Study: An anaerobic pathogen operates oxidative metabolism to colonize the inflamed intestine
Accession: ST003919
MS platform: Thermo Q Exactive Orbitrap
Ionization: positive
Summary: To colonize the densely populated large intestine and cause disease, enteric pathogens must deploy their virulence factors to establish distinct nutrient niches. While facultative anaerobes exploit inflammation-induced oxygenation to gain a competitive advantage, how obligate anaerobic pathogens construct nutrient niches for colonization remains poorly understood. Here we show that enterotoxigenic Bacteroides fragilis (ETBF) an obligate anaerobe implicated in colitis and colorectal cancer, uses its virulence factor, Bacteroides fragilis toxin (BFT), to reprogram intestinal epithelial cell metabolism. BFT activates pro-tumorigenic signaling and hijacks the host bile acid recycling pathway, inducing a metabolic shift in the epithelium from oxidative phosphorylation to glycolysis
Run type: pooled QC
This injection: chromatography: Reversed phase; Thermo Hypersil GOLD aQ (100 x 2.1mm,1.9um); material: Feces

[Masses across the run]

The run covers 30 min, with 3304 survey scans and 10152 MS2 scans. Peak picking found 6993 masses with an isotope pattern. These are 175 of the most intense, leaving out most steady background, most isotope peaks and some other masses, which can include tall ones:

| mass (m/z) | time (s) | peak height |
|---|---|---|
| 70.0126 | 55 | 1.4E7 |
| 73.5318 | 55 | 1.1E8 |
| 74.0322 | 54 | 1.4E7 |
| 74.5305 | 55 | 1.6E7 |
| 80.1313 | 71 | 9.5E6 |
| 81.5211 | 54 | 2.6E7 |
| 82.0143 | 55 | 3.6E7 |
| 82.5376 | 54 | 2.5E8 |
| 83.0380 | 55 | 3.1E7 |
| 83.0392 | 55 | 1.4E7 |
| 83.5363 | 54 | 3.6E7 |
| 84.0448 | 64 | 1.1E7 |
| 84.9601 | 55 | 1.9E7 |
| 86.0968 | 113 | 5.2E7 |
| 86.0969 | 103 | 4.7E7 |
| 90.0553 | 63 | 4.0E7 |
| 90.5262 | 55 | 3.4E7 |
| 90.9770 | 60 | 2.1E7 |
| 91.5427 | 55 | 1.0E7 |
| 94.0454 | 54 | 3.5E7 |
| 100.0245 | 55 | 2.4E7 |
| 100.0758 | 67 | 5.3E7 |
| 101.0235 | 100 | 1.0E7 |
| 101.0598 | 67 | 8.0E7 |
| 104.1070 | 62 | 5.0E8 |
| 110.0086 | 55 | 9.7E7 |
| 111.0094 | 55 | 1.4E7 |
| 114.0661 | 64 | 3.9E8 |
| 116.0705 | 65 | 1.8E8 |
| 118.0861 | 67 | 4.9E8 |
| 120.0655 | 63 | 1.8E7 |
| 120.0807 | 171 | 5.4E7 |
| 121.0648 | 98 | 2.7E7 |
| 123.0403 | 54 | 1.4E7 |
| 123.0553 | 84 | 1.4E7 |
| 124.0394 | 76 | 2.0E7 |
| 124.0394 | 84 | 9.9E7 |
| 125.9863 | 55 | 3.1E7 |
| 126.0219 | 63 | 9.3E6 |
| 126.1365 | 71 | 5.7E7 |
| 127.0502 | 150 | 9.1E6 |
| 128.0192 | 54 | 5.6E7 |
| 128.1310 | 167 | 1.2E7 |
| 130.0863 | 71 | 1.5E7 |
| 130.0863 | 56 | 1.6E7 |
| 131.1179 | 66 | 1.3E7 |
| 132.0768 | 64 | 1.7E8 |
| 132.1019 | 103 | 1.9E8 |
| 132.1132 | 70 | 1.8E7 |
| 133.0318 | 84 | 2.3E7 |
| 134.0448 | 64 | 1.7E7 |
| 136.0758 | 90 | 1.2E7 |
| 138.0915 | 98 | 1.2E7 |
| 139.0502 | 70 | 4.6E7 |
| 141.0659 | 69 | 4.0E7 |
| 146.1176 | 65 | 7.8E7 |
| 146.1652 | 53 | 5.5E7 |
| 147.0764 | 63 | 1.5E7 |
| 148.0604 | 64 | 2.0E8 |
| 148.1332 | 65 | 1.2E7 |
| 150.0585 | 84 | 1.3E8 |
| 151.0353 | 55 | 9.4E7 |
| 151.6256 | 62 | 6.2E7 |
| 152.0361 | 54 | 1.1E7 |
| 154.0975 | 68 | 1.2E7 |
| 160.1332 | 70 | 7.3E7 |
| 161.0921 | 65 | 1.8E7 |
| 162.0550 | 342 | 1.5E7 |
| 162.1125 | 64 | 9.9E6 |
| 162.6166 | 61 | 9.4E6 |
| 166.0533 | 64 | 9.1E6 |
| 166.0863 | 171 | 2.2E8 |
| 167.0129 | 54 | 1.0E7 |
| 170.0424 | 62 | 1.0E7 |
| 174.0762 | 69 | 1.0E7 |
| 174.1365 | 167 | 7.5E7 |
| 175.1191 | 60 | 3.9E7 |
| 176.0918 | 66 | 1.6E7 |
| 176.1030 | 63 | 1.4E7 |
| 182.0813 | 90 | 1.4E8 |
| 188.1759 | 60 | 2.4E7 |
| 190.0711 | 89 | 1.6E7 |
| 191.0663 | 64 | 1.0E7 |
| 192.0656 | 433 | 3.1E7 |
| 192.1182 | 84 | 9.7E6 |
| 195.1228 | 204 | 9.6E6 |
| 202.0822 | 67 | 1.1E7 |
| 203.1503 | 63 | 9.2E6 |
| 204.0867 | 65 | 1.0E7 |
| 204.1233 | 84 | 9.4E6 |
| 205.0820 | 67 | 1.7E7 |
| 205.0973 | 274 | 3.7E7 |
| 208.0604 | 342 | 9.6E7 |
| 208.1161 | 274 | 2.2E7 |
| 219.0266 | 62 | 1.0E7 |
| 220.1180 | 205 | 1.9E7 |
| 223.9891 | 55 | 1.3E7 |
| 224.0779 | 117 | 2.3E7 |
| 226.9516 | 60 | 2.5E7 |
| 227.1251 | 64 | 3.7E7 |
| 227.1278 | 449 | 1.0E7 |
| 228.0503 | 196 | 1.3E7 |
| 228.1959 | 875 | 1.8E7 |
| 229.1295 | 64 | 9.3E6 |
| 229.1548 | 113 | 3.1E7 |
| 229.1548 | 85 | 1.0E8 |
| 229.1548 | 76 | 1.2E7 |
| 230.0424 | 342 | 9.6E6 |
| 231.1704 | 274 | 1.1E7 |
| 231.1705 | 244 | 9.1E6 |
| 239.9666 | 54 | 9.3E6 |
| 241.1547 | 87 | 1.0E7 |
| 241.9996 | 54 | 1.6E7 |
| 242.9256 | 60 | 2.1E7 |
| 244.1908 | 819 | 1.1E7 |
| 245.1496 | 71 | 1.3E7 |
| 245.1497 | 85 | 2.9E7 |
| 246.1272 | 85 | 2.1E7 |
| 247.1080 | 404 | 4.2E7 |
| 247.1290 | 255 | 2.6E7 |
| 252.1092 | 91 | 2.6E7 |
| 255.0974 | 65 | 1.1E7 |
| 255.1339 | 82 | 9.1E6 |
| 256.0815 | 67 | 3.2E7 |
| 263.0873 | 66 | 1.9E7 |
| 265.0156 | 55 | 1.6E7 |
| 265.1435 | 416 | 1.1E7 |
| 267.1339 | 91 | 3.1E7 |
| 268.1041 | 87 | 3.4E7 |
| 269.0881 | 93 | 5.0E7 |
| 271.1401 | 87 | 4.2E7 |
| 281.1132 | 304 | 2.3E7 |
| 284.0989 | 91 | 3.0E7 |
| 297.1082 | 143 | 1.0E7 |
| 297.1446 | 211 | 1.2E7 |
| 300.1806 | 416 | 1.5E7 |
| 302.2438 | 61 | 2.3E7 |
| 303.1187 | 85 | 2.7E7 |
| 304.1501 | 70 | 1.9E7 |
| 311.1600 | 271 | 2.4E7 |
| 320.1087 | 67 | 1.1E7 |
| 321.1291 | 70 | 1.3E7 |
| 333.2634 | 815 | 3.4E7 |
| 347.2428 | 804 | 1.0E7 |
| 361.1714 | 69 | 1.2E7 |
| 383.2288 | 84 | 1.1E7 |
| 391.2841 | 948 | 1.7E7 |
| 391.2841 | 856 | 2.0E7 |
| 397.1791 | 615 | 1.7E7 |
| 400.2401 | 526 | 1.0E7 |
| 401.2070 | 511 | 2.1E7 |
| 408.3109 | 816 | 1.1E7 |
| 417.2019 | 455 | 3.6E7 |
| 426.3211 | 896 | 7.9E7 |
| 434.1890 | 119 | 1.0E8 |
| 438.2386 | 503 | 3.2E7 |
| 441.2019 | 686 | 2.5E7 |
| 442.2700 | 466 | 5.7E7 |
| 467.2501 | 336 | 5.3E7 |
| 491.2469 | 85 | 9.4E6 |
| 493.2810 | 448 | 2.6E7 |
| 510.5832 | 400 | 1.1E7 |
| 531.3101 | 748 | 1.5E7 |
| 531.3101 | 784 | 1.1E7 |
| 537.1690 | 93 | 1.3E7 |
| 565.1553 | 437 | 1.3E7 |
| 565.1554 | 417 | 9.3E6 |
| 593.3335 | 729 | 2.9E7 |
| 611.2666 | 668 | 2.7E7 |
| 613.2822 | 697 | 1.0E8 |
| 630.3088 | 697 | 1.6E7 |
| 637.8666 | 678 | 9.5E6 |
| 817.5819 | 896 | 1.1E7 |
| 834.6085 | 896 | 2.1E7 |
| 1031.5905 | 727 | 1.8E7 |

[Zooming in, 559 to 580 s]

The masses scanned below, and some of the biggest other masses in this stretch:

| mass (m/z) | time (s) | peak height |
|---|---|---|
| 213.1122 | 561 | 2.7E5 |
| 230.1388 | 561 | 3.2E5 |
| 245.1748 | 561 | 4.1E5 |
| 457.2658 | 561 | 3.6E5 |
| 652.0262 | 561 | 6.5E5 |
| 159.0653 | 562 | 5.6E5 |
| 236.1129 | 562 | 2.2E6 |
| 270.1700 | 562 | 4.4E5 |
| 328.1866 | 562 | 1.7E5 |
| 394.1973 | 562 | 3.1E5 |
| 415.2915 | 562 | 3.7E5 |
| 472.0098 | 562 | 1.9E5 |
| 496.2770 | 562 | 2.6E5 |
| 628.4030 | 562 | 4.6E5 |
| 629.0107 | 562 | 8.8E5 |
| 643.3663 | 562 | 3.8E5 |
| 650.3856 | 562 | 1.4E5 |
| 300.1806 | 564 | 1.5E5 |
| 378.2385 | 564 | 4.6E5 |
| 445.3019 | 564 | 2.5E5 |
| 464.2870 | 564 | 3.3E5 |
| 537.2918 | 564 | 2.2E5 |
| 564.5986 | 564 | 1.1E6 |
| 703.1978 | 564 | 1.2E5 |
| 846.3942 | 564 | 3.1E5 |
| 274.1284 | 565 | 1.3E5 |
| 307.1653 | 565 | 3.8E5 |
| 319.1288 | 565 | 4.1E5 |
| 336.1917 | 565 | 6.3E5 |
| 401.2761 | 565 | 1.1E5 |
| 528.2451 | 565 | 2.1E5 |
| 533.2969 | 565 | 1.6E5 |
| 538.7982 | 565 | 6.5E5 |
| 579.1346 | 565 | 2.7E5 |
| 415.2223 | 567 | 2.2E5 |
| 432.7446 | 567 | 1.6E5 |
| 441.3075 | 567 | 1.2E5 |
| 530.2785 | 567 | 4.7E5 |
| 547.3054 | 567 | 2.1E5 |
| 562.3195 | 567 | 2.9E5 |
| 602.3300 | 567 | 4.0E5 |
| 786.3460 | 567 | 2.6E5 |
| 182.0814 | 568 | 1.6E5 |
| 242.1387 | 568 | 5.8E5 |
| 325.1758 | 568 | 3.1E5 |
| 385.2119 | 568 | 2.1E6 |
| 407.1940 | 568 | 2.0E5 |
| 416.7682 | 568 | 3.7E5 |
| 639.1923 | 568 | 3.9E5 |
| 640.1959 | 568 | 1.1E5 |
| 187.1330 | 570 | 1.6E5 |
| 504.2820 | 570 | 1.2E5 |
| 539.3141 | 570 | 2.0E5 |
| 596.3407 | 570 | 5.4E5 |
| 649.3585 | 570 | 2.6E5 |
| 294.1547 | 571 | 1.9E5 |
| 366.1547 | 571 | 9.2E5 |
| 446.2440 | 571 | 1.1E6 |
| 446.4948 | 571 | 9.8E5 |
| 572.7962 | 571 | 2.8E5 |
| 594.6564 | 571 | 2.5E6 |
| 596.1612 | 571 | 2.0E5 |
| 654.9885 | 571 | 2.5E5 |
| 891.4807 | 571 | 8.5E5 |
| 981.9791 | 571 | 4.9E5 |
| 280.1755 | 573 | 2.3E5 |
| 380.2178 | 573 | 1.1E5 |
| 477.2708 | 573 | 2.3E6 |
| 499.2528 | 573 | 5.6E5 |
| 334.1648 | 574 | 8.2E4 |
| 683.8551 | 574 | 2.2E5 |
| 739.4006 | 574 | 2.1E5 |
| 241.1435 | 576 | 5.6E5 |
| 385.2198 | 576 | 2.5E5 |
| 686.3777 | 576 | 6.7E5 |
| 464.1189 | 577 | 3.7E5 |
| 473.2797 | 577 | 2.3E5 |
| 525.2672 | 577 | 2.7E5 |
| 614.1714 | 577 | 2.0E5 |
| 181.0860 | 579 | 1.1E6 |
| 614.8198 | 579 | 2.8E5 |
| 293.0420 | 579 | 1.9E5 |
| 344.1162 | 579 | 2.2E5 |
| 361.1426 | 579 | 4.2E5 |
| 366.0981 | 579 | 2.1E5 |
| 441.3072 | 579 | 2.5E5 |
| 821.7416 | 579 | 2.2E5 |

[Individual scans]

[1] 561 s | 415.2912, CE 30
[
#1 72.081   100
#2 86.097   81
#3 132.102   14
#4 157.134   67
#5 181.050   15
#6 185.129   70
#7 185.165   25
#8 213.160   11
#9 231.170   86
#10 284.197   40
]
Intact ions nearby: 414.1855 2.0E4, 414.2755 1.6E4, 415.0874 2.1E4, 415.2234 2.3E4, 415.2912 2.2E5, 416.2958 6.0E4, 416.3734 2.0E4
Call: Ion C20H39N4O5+, likely [M+H]+ of C20H38N4O5; structure open. Estimated probability 0.99. Class: Polypeptides.
Ranked candidates for C20H38N4O5 [M+H]+:
CCC(C)C(NC(=O)C(NC(=O)C(NC(=O)C(C)N)C(C)CC)C(C)C)C(=O)O (in silico), p=7%
CCC(C)C(NC(=O)C(C)N)C(=O)NC(C(=O)NC(CC(C)C)C(=O)O)C(C)C (in silico), p=3%
something else, p=90%
Peaks:
72.081 C4H10N+
86.097 C5H12N+
132.102 C6H14NO2+
157.134 C8H17N2O+
185.129 C9H17N2O2+
185.165 C10H21N2O+
213.160 C11H21N2O2+
231.170 C11H23N2O3+
284.197 C14H26N3O3+

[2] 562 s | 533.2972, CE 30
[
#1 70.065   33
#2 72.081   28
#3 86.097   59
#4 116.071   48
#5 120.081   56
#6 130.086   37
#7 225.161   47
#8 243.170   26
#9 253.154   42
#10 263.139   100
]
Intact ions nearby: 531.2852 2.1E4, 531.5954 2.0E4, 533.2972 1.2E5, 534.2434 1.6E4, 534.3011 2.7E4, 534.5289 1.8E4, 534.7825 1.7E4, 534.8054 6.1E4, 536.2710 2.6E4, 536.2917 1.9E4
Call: Ion C27H41N4O7+, likely [M+H]+ of C27H40N4O7; structure open. Estimated probability 0.95.
Peaks:
70.065 C4H8N+
72.081 C4H10N+
86.097 C5H12N+
116.071 C5H10NO2+
120.081 C8H10N+
130.086 C6H12NO2+
243.170 C12H23N2O3+
253.154 C13H21N2O3+
263.139 C14H19N2O3+

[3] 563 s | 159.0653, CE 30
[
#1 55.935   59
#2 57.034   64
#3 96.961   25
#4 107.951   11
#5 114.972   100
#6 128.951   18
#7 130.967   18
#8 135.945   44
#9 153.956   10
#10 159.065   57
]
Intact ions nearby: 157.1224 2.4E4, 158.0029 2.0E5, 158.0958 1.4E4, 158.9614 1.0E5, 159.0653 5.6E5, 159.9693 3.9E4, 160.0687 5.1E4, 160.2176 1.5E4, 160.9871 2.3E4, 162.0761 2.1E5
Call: Composition C7H11O4+; not identified further. May be an in-source fragment. Some main peaks are unassigned, so the spectrum may be mixed.

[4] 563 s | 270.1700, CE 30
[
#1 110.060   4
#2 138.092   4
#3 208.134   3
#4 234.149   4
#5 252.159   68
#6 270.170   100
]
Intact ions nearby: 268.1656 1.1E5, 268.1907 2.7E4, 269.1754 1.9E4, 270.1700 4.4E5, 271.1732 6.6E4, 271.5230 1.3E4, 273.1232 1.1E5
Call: Ion C14H24NO4+, likely [M+H]+ of C14H23NO4; structure open. Estimated probability 0.87.
Ranked candidates for C14H23NO4 [M+H]+:
O=C(O)CCCCCCCC(=O)C=CC=NCCO, p=28%
CCCCCCCC(=O)C1=C(O)C(CCO)NC1=O, p=5%
something else, p=67%
Peaks:
110.060 C6H8NO+
138.092 C8H12NO+
208.134 C12H18NO2+ loss of C2H6O2
234.149 C14H20NO2+ loss of 2 H2O
252.159 C14H22NO3+ loss of H2O
270.170 C14H24NO4+ precursor

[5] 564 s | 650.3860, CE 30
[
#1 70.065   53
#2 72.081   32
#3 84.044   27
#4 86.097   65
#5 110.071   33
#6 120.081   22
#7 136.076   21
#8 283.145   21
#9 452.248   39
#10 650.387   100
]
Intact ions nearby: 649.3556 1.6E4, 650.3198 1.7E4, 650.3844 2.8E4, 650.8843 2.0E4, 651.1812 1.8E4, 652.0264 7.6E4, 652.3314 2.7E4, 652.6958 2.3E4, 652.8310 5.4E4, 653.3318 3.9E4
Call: Ion C29H53N7NaO8+, likely [M+Na]+ of C29H53N7O8; structure open. Estimated probability 0.89. Class: Carboxylic acids and derivatives. Another ion of the same compound would help confirm this. The spectrum may be mixed.
Peaks:
70.065 C4H8N+
72.081 C4H10N+
84.044 C4H6NO+
86.097 C5H12N+
110.071 C5H8N3+
120.081 C8H10N+
136.076 C8H10NO+
283.145 C17H19N2O2+
650.387 C29H53N7NaO8+ precursor

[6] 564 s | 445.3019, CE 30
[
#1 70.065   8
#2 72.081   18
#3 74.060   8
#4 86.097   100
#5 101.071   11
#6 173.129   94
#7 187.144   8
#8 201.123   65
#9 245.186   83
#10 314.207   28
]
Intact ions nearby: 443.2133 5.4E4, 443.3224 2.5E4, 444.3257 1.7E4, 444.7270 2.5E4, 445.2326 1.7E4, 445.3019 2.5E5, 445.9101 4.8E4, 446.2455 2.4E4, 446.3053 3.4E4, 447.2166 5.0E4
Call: Ion C21H41N4O6+, likely [M+H]+ of C21H40N4O6; structure open. Estimated probability 0.99.
Peaks:
70.065 C4H8N+
72.081 C4H10N+
74.060 C3H8NO+
86.097 C5H12N+
101.071 C4H9N2O+
173.129 C8H17N2O2+
187.144 C9H19N2O2+
201.123 C9H17N2O3+
245.186 C12H25N2O3+
314.207 C15H28N3O4+

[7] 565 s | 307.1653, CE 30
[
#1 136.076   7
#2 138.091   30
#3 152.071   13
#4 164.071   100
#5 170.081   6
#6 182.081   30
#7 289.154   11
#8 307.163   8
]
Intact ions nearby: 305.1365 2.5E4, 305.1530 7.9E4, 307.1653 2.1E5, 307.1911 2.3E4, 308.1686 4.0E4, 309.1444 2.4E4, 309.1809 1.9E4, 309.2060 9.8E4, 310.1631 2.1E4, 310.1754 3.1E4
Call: Composition C16H23N2O4+; not identified further. Estimated probability 0.99.
Peaks:
136.076 C8H10NO+
138.091 C8H12NO+
152.071 C8H10NO2+
164.071 C9H10NO2+
170.081 C8H12NO3+
182.081 C9H12NO3+
307.163 C16H23N2O4+ precursor

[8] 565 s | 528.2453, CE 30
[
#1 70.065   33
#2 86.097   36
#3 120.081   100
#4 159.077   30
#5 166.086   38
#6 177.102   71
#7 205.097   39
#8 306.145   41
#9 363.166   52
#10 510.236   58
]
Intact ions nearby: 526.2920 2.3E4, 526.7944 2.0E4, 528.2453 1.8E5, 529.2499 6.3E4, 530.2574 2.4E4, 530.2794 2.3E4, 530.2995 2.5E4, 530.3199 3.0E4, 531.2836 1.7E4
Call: Ion C26H34N5O7+, likely [M+H]+ of C26H33N5O7; structure open. Estimated probability 0.96. Class: Polypeptides.
Ranked candidates for C26H33N5O7 [M+H]+:
CC(O)C(NC(=O)CNC(=O)C(Cc1ccccc1)NC(=O)CN)C(=O)NC(Cc1ccccc1)C(=O)O (in silico), p=17%
something else, p=83%
Peaks:
70.065 C4H8N+
86.097 C5H12N+
120.081 C8H10N+
159.077 C6H11N2O3+
166.086 C9H12NO2+
177.102 C10H13N2O+
205.097 C11H13N2O2+
306.145 C15H20N3O4+
363.166 C17H23N4O5+
510.236 C26H32N5O6+ loss of H2O

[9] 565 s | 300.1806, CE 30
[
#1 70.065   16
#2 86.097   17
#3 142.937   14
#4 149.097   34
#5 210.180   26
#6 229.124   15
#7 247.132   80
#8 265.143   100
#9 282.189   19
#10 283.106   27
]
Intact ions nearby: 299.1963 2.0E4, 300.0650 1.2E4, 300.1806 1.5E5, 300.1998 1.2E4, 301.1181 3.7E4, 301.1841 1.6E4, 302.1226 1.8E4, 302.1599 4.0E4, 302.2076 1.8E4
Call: Composition C15H26NO5+; not identified further. Estimated probability 0.91.
Ranked candidates for C15H22O5 [M+NH4]+:
Hymenoxon, C=C1C(=O)OC2CC(C)C3CC(O)OC(O)C3(C)CC12, p=34%
CC1CC(O)C2C(=O)C3C(O)CC(O)CC3C(=O)C2C1, p=5%
something else, p=61%
Peaks:
149.097 C10H13O+
247.132 C15H19O3+ loss of 2 H2O + NH3
265.143 C15H21O4+ loss of H2O + NH3

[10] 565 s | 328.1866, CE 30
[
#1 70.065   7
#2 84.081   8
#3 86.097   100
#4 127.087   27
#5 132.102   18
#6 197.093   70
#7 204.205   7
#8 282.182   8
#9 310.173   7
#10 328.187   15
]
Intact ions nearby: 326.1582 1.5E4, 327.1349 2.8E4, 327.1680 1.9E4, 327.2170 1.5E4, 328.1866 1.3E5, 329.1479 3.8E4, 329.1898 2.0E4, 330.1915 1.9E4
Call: Ion C15H26N3O5+, likely [M+H]+ of C15H25N3O5; structure open. Estimated probability 0.96. Class: Carboxylic acids and derivatives.
Ranked candidates for C15H25N3O5 [M+H]+:
CC(C)CC(NC(=O)CC1N=C(O)C(C(C)C)N=C1O)C(=O)O (in silico), p=13%
something else, p=87%
Peaks:
70.065 C4H8N+
84.081 C5H10N+
86.097 C5H12N+
127.087 C6H11N2O+
132.102 C6H14NO2+
197.093 C9H13N2O3+
282.182 C14H24N3O3+ loss of CH2O2
328.187 C15H26N3O5+ precursor

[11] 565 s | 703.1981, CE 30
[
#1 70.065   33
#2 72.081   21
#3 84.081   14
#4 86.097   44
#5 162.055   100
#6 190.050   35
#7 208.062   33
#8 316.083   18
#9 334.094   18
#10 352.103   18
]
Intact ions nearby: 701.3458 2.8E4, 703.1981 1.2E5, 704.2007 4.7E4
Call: By mass alone: 86.097 C5H12N+, 84.081 C5H10N+, 72.081 C4H10N+, 70.065 C4H8N+.

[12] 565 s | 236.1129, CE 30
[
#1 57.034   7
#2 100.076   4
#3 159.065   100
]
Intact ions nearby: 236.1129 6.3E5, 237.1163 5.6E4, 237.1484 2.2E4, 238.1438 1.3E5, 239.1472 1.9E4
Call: Composition C9H18NO6+; not identified further. Estimated probability 1.00.
Peaks:
57.034 C3H5O+
159.065 C7H11O4+ loss of C2H7NO2

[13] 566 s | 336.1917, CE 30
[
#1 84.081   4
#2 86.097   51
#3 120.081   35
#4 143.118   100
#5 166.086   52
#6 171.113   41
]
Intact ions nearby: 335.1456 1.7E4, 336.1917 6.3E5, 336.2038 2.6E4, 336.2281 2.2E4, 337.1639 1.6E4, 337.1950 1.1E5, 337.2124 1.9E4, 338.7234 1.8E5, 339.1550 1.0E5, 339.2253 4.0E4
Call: Ion C17H26N3O4+, likely [M+H]+ of C17H25N3O4; structure open. Estimated probability 1.00.
Ranked candidates for C17H25N3O4 [M+H]+:
Gly-Leu-Phe, CC(C)CC(NC(=O)CN)C(=O)NC(Cc1ccccc1)C(=O)O, p=20%
Leu-Gly-Phe, CC(C)CC(N)C(=O)NCC(=O)NC(Cc1ccccc1)C(=O)O, p=5%
Val-Ala-Phe, CC(NC(=O)C(N)C(C)C)C(=O)NC(Cc1ccccc1)C(=O)O, p=4%
something else, p=71%
Peaks:
84.081 C5H10N+
86.097 C5H12N+
120.081 C8H10N+
143.118 C7H15N2O+
166.086 C9H12NO2+
171.113 C8H15N2O2+

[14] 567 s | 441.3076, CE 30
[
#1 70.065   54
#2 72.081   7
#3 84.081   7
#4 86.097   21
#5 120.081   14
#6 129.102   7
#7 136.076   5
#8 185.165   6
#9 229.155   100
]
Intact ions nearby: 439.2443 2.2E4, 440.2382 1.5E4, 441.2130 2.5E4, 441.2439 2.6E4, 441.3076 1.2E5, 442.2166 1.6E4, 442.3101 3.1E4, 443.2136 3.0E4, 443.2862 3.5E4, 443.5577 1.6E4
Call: Ion C22H41N4O5+, likely [M+H]+ of C22H40N4O5; structure open. Estimated probability 0.99.
Peaks:
70.065 C4H8N+
72.081 C4H10N+
84.081 C5H10N+
86.097 C5H12N+
120.081 C8H10N+
129.102 C6H13N2O+
136.076 C8H10NO+
185.165 C10H21N2O+
229.155 C11H21N2O3+

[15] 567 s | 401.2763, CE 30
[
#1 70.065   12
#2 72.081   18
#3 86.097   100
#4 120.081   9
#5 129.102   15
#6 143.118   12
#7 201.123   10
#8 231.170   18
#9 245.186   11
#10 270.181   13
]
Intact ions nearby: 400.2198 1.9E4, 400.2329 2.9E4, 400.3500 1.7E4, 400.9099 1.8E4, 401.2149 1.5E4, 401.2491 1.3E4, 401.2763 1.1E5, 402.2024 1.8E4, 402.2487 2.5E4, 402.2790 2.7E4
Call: Ion C19H37N4O5+, likely [M+H]+ of C19H36N4O5; structure open. Estimated probability 0.96. Class: Polypeptides.
Peaks:
70.065 C4H8N+
72.081 C4H10N+
86.097 C5H12N+
120.081 C8H10N+
129.102 C6H13N2O+
143.118 C7H15N2O+
201.123 C9H17N2O3+
231.170 C11H23N2O3+
245.186 C12H25N2O3+
270.181 C13H24N3O3+

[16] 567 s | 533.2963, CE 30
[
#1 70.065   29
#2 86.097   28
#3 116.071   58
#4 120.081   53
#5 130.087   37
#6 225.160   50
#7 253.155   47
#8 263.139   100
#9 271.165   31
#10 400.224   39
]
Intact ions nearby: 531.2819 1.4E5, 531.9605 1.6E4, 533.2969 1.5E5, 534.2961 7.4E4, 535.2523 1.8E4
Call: Ion C27H41N4O7+, likely [M+H]+ of C27H40N4O7; structure open. Estimated probability 0.95.
Peaks:
70.065 C4H8N+
86.097 C5H12N+
116.071 C5H10NO2+
120.081 C8H10N+
130.087 C6H12NO2+
225.160 C12H21N2O2+
253.155 C13H21N2O3+
263.139 C14H19N2O3+
271.165 C13H23N2O4+
400.224 C22H30N3O4+

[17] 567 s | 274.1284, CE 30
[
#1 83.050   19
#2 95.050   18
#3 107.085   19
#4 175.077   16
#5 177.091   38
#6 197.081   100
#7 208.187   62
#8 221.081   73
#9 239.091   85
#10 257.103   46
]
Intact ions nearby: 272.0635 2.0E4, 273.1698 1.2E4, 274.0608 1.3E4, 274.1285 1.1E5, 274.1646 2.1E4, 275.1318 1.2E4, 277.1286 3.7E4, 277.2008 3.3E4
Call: Composition C12H20NO6+; not identified further. Estimated probability 1.00.
Peaks:
83.050 C5H7O+
95.050 C6H7O+
107.085 C8H11+
177.091 C11H13O2+
197.081 C10H13O4+ loss of C2H7NO2
221.081 C12H13O4+ loss of 2 H2O + NH3
239.091 C12H15O5+ loss of H2O + NH3
257.103 C12H17O6+ loss of NH3

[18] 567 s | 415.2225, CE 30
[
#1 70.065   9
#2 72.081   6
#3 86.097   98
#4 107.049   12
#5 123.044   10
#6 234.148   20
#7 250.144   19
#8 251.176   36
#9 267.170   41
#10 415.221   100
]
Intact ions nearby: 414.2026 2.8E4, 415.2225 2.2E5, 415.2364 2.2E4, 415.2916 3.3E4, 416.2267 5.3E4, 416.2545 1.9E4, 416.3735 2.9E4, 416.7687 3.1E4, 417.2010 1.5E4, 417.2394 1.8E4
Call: Ion C23H31N2O5+, likely [M+H]+ of C23H30N2O5; structure open. Estimated probability 0.98. Class: Phenols.
Ranked candidates for C23H30N2O5 [M+H]+:
O=C(CCc1ccc(O)cc1)NCCCCCNC(=O)CCc1ccc(O)c(O)c1 (in silico), p=20%
something else, p=80%
Peaks:
70.065 C4H8N+
72.081 C4H10N+
86.097 C5H12N+
107.049 C7H7O+
123.044 C7H7O2+
234.148 C14H20NO2+
250.144 C14H20NO3+
251.176 C14H23N2O2+
267.170 C14H23N2O3+
415.221 C23H31N2O5+ precursor

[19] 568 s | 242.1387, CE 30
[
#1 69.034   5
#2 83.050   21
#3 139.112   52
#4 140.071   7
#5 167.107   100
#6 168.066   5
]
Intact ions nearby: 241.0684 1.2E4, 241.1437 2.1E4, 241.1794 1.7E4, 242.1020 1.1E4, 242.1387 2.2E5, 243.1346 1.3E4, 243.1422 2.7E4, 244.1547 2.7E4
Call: Composition C12H20NO4+; not identified further. Estimated probability 1.00. Class: Carboxylic acids and derivatives.
Peaks:
69.034 C4H5O+
83.050 C5H7O+
139.112 C9H15O+
140.071 C7H10NO2+
167.107 C10H15O2+ loss of C2H5NO2
168.066 C8H10NO3+ loss of C4H10O

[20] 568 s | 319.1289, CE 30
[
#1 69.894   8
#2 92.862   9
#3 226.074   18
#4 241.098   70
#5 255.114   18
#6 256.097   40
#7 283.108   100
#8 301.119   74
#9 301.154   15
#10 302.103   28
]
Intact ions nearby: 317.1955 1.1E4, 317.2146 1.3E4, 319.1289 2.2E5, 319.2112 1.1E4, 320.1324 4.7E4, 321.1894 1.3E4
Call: Ion C16H19N2O5+, likely [M+H]+ of C16H18N2O5; structure open. Estimated probability 0.95.
Ranked candidates for C16H18N2O5 [M+H]+:
C=CC1=C(C)C(=O)NC1(O)C=C1NC(=O)C(CCC(=O)O)=C1C, p=19%
C=CC1=C(C)C(=O)NC1=CC1(O)NC(=O)C(CCC(=O)O)=C1C, p=8%
C=CC1=C(C)C(O)(C=C2NC(=O)C(CCC(=O)O)=C2C)NC1=O, p=6%
something else, p=67%
Peaks:
226.074 C13H10N2O2+•
241.098 C14H13N2O2+ loss of C2H6O3
255.114 C15H15N2O2+ loss of CH2O2 + H2O
256.097 C15H14NO3+ loss of CH5NO2
283.108 C16H15N2O3+ loss of 2 H2O
301.119 C16H17N2O4+ loss of H2O
302.103 C16H16NO5+ loss of NH3

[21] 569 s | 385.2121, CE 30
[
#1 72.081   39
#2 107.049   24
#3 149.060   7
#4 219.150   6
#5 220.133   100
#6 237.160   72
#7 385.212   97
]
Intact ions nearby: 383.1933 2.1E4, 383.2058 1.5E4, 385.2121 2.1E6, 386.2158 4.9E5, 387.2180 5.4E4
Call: Composition C22H29N2O4+; not identified further. Estimated probability 0.98.
Peaks:
72.081 C4H10N+
107.049 C7H7O+
149.060 C9H9O2+
219.150 C13H19N2O+
220.133 C13H18NO2+
237.160 C13H21N2O2+
385.212 C22H29N2O4+ precursor

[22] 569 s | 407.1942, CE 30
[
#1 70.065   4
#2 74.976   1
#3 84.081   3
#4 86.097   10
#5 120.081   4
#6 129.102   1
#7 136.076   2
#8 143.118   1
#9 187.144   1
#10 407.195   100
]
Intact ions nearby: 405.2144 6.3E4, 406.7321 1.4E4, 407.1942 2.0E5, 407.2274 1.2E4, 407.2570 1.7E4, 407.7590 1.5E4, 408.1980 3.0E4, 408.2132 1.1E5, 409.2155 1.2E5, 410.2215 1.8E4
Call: Ion C22H28N2NaO4+, likely [M+Na]+ of C22H28N2O4; structure open. Another ion of the same compound would help confirm this. Estimated probability 0.91.
Peaks:
70.065 C4H8N+
84.081 C5H10N+
86.097 C5H12N+
120.081 C8H10N+
129.102 C6H13N2O+
136.076 C8H10NO+
143.118 C7H15N2O+
187.144 C9H19N2O2+
407.195 C22H28N2NaO4+ precursor

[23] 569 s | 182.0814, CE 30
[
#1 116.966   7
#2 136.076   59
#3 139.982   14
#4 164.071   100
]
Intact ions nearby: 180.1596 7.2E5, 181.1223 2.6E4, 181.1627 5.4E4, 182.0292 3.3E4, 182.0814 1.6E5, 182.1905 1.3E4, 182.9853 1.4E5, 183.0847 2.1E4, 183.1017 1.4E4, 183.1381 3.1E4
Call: Ion C9H12NO3+, likely [M+H]+ of C9H11NO3; structure open. Estimated probability 0.98.
Peaks:
136.076 C8H10NO+ loss of CH2O2
164.071 C9H10NO2+ loss of H2O

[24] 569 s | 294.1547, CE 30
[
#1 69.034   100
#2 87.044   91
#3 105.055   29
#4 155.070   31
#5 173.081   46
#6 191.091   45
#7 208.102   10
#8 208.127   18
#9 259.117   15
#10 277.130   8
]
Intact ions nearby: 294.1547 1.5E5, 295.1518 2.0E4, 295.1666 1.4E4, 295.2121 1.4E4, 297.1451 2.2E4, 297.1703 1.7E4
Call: Likely 3R-[3R-(3R-Hydroxybutyryloxy)-butyryloxy)buteric acid, CC(O)CC(=O)OC(C)CC(=O)OC(C)CC(=O)O (C12H20O7, [M+NH4]+). Estimated probability 0.71.
Ranked candidates for C12H20O7 [M+NH4]+:
3R-[3R-(3R-Hydroxybutyryloxy)-butyryloxy)buteric acid, CC(O)CC(=O)OC(C)CC(=O)OC(C)CC(=O)O, p=71%
2-[3-(4-hydroxybutanoyloxy)butanoyloxy]butanoic acid, CCC(OC(=O)CC(C)OC(=O)CCCO)C(=O)O, p=4%
something else, p=25%
Peaks:
69.034 C4H5O+
87.044 C4H7O2+
105.055 C4H9O3+
155.070 C8H11O3+
173.081 C8H13O4+
191.091 C8H15O5+
259.117 C12H19O6+ loss of H2O + NH3

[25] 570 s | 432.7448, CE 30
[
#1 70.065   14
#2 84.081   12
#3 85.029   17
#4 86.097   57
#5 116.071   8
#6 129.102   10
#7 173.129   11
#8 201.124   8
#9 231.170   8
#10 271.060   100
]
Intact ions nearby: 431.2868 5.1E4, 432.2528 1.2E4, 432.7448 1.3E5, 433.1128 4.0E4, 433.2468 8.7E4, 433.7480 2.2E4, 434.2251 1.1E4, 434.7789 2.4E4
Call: By mass alone: 173.129 C8H17N2O2+, 129.102 C6H13N2O+, 116.071 C5H10NO2+, 86.097 C5H12N+, 85.029 C4H5O2+, 84.081 C5H10N+, 70.065 C4H8N+. The spectrum may be mixed.

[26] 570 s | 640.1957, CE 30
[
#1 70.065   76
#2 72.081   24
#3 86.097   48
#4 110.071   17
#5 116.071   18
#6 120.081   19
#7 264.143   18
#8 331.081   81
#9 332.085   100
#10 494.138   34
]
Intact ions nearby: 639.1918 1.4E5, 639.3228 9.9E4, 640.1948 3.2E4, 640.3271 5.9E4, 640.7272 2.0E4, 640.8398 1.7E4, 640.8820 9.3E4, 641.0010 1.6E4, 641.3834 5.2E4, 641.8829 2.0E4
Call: Formula candidates: C31H34N3O10S+, score 0.17. Mass differences fit C6H10O4 to 494.138. By mass alone: 120.081 C8H10N+, 116.071 C5H10NO2+, 110.071 C5H8N3+, 86.097 C5H12N+, 72.081 C4H10N+, 70.065 C4H8N+. The spectrum may be mixed.

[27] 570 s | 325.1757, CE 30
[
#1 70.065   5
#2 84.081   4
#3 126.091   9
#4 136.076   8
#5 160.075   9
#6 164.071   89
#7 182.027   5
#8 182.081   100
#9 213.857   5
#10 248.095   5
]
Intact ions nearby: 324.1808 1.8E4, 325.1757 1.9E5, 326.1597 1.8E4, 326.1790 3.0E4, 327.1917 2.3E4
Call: Ion formula probably C16H25N2O5+. Another ion of the same compound would help confirm this. Estimated probability 0.81.
Peaks:
70.065 C4H8N+
84.081 C5H10N+
126.091 C7H12NO+
136.076 C8H10NO+
160.075 C10H10NO+
164.071 C9H10NO2+
182.081 C9H12NO3+

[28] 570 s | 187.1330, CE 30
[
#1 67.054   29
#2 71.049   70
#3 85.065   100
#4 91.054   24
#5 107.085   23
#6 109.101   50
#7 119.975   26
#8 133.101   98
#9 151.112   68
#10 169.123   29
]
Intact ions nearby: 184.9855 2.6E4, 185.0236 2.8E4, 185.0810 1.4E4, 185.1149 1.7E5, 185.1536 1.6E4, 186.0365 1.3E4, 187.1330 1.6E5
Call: Composition C10H19O3+; not identified further. Estimated probability 0.94.
Peaks:
67.054 C5H7+
71.049 C4H7O+
85.065 C5H9O+
91.054 C7H7+
107.085 C8H11+
109.101 C8H13+ loss of C2H6O3
133.101 C10H13+ loss of 3 H2O
151.112 C10H15O+ loss of 2 H2O
169.123 C10H17O2+ loss of H2O

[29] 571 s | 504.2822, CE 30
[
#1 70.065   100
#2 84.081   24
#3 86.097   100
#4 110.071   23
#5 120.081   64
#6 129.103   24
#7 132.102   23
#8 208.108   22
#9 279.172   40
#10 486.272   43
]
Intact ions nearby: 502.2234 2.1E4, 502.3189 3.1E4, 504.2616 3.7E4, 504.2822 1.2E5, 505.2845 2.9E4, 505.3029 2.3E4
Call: Ion C25H38N5O6+, likely [M+H]+ of C25H37N5O6; structure open. Estimated probability 0.80.
Peaks:
70.065 C4H8N+
84.081 C5H10N+
86.097 C5H12N+
110.071 C5H8N3+
120.081 C8H10N+
129.103 C6H13N2O+
132.102 C6H14NO2+
208.108 C10H14N3O2+
486.272 C25H36N5O5+ loss of H2O

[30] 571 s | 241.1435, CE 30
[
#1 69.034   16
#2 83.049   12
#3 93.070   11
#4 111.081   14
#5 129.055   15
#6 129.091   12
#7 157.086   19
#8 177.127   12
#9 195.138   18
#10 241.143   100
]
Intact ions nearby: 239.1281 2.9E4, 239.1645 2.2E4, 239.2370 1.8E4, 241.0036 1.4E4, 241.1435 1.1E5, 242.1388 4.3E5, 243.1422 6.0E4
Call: Ion C13H21O4+, likely [M+H]+ of C13H20O4; structure open. Estimated probability 0.88.
Peaks:
69.034 C4H5O+
83.049 C5H7O+
93.070 C7H9+
111.081 C7H11O+
129.055 C6H9O3+
129.091 C7H13O2+
157.086 C8H13O3+ loss of C5H8O
177.127 C12H17O+ loss of CH2O2 + H2O
195.138 C12H19O2+ loss of CH2O2
241.143 C13H21O4+ precursor

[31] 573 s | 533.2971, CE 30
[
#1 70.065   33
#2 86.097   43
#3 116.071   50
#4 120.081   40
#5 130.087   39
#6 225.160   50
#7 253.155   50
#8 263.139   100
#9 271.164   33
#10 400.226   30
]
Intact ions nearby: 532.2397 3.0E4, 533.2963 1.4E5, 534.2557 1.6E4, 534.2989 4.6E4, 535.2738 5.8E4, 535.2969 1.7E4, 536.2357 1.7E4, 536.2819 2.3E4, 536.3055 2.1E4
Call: Ion C27H41N4O7+, likely [M+H]+ of C27H40N4O7; structure open. Estimated probability 0.94.
Peaks:
70.065 C4H8N+
86.097 C5H12N+
116.071 C5H10NO2+
120.081 C8H10N+
130.087 C6H12NO2+
225.160 C12H21N2O2+
253.155 C13H21N2O3+
263.139 C14H19N2O3+

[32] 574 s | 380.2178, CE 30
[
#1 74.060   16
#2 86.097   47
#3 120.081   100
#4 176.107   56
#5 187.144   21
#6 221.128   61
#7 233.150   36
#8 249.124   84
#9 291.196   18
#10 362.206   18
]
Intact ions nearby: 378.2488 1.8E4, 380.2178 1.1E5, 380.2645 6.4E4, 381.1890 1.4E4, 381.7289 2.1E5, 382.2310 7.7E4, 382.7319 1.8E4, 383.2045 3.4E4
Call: Tentatively Phe-Leu-Thr, CC(C)CC(NC(=O)C(N)Cc1ccccc1)C(=O)NC(C(=O)O)C(C)O or a related isomer (C19H29N3O5, [M+H]+). Estimated probability 0.52.
Peaks:
74.060 C3H8NO+
86.097 C5H12N+
120.081 C8H10N+
176.107 C11H14NO+
187.144 C9H19N2O2+
221.128 C12H17N2O2+
233.150 C10H21N2O4+
249.124 C13H17N2O3+
291.196 C18H27O3+ loss of CH3N3O2

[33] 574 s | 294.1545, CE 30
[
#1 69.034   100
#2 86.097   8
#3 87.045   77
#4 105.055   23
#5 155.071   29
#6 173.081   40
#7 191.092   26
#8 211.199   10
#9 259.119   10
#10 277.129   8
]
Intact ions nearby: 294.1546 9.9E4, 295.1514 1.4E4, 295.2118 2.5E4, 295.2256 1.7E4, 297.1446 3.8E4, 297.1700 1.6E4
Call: Composition C12H24NO7+; not identified further. Estimated probability 1.00.
Peaks:
69.034 C4H5O+
87.045 C4H7O2+
105.055 C4H9O3+
155.071 C8H11O3+
173.081 C8H13O4+
191.092 C8H15O5+
277.129 C12H21O7+ loss of NH3

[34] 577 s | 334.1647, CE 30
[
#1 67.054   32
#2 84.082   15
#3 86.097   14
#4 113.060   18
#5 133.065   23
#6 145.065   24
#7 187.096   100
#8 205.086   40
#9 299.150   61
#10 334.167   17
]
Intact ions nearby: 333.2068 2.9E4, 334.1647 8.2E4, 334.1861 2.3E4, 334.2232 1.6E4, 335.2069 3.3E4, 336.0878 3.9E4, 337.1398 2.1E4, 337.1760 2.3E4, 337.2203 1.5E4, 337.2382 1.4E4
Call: By mass alone: 113.060 C6H9O2+, 86.097 C5H12N+, 67.054 C5H7+.

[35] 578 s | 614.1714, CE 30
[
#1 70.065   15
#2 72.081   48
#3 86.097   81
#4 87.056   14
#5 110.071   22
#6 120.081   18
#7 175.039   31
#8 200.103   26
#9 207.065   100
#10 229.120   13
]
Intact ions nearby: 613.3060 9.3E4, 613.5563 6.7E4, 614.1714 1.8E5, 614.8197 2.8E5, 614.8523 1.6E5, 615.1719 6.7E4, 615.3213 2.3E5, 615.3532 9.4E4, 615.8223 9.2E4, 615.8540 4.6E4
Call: By mass alone: 120.081 C8H10N+, 110.071 C5H8N3+, 87.056 C3H7N2O+, 86.097 C5H12N+, 72.081 C4H10N+, 70.065 C4H8N+. The spectrum may be mixed.

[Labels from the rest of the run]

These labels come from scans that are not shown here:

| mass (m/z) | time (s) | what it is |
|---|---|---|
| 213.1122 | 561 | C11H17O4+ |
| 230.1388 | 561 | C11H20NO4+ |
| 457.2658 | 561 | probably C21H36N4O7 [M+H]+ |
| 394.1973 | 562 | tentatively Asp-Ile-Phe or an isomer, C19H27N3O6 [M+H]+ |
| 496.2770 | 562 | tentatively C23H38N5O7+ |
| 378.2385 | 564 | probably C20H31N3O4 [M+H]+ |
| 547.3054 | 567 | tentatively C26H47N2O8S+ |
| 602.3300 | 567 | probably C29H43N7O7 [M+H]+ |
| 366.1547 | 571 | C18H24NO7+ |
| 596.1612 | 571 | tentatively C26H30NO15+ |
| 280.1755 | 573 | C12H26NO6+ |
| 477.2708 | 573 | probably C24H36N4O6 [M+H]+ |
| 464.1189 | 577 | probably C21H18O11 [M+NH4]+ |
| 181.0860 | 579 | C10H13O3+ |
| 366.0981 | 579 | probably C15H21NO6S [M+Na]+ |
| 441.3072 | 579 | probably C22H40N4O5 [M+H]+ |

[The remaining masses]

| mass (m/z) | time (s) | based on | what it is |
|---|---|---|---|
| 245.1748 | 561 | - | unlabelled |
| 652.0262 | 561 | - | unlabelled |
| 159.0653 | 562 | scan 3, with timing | C7H11O4+, probably an in-source fragment of the molecule that gives 236.1129 (C9H18NO6+) |
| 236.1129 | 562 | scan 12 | C9H18NO6+ |
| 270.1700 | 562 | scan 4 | probably C14H23NO4 [M+H]+ |
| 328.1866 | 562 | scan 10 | probably C15H25N3O5 [M+H]+ |
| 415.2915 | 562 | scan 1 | probably C20H38N4O5 [M+H]+ |
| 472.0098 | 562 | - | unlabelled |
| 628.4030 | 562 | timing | probably [M+H]+ of the molecule that gives 650.3856 (C29H53N7O8) |
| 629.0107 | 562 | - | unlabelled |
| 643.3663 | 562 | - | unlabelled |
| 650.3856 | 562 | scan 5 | probably C29H53N7O8 [M+Na]+ (the spectrum may be mixed) |
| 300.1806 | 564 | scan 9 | C15H26NO5+ |
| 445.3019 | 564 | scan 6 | probably C21H40N4O6 [M+H]+ |
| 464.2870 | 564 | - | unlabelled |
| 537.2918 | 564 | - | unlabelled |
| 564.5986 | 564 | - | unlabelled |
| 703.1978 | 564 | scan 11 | unlabelled |
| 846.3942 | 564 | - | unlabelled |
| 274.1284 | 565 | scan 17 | C12H20NO6+ |
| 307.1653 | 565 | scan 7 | C16H23N2O4+ |
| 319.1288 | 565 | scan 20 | probably C16H18N2O5 [M+H]+ |
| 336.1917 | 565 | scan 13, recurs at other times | probably C17H25N3O4 [M+H]+ (perhaps background, or a peak's tail) |
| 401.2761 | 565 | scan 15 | probably C19H36N4O5 [M+H]+ |
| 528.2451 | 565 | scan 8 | probably C26H33N5O7 [M+H]+ |
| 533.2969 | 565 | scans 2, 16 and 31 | probably C27H40N4O7 [M+H]+ |
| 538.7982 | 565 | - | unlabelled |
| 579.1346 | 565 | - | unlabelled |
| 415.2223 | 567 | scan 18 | probably C23H30N2O5 [M+H]+ |
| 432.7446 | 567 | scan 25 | unlabelled |
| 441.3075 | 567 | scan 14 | probably C22H40N4O5 [M+H]+ |
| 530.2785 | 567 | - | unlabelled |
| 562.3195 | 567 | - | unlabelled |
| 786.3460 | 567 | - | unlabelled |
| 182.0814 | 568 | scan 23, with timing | C9H12NO3+, probably an in-source fragment of the molecule that gives 325.1758 (tentatively C16H25N2O5+) |
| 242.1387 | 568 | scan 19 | C12H20NO4+ |
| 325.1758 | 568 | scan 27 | tentatively C16H25N2O5+ |
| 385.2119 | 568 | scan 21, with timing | probably [M+H]+ of the molecule that gives 407.1940 (C22H28N2O4) |
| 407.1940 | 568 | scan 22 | probably C22H28N2O4 [M+Na]+ |
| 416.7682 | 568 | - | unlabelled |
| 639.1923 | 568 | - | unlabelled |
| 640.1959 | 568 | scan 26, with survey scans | probably an isotope peak of 639.1923 |
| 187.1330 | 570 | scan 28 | C10H19O3+ |
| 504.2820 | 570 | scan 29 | probably C25H37N5O6 [M+H]+ |
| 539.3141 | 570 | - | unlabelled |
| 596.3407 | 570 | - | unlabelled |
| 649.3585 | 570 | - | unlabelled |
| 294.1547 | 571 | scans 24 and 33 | likely 3R-[3R-(3R-Hydroxybutyryloxy)-butyryloxy)buteric acid, C12H20O7 [M+NH4]+ |
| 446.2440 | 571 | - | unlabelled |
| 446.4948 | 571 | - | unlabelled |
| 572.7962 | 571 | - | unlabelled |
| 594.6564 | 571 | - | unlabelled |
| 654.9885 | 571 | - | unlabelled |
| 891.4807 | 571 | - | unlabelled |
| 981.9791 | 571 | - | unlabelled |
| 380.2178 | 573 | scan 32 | tentatively Phe-Leu-Thr or an isomer, C19H29N3O5 [M+H]+ |
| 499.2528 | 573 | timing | probably [M+Na]+ of the molecule that gives 477.2708 (C24H36N4O6) |
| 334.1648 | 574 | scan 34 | unlabelled |
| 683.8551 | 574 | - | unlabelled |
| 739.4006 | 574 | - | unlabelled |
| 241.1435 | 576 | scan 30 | probably C13H20O4 [M+H]+ |
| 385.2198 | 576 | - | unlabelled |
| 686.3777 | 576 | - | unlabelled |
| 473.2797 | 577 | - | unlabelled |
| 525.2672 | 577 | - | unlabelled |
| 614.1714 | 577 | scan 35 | unlabelled |
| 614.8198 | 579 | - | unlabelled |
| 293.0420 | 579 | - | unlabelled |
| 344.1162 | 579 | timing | probably [M+H]+ of the molecule that gives 366.0981 (C15H21NO6S) |
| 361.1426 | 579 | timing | probably [M+NH4]+ of the molecule that gives 366.0981 (C15H21NO6S) |
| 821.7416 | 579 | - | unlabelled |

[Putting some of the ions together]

- At 562 s, 2 masses probably come from one molecule, C29H53N7O8: 650.3856 [M+Na]+ and 628.4030 [M+H]+.
- At 568 s, 2 masses probably come from one molecule, C22H28N2O4: 407.1940 [M+Na]+ and 385.2119 [M+H]+.
- At 573 s, 2 masses probably come from one molecule, C24H36N4O6: 477.2708 [M+H]+ and 499.2528 [M+Na]+.
- At 579 s, 3 masses probably come from one molecule, C15H21NO6S: 366.0981 [M+Na]+, 344.1162 [M+H]+ and 361.1426 [M+NH4]+.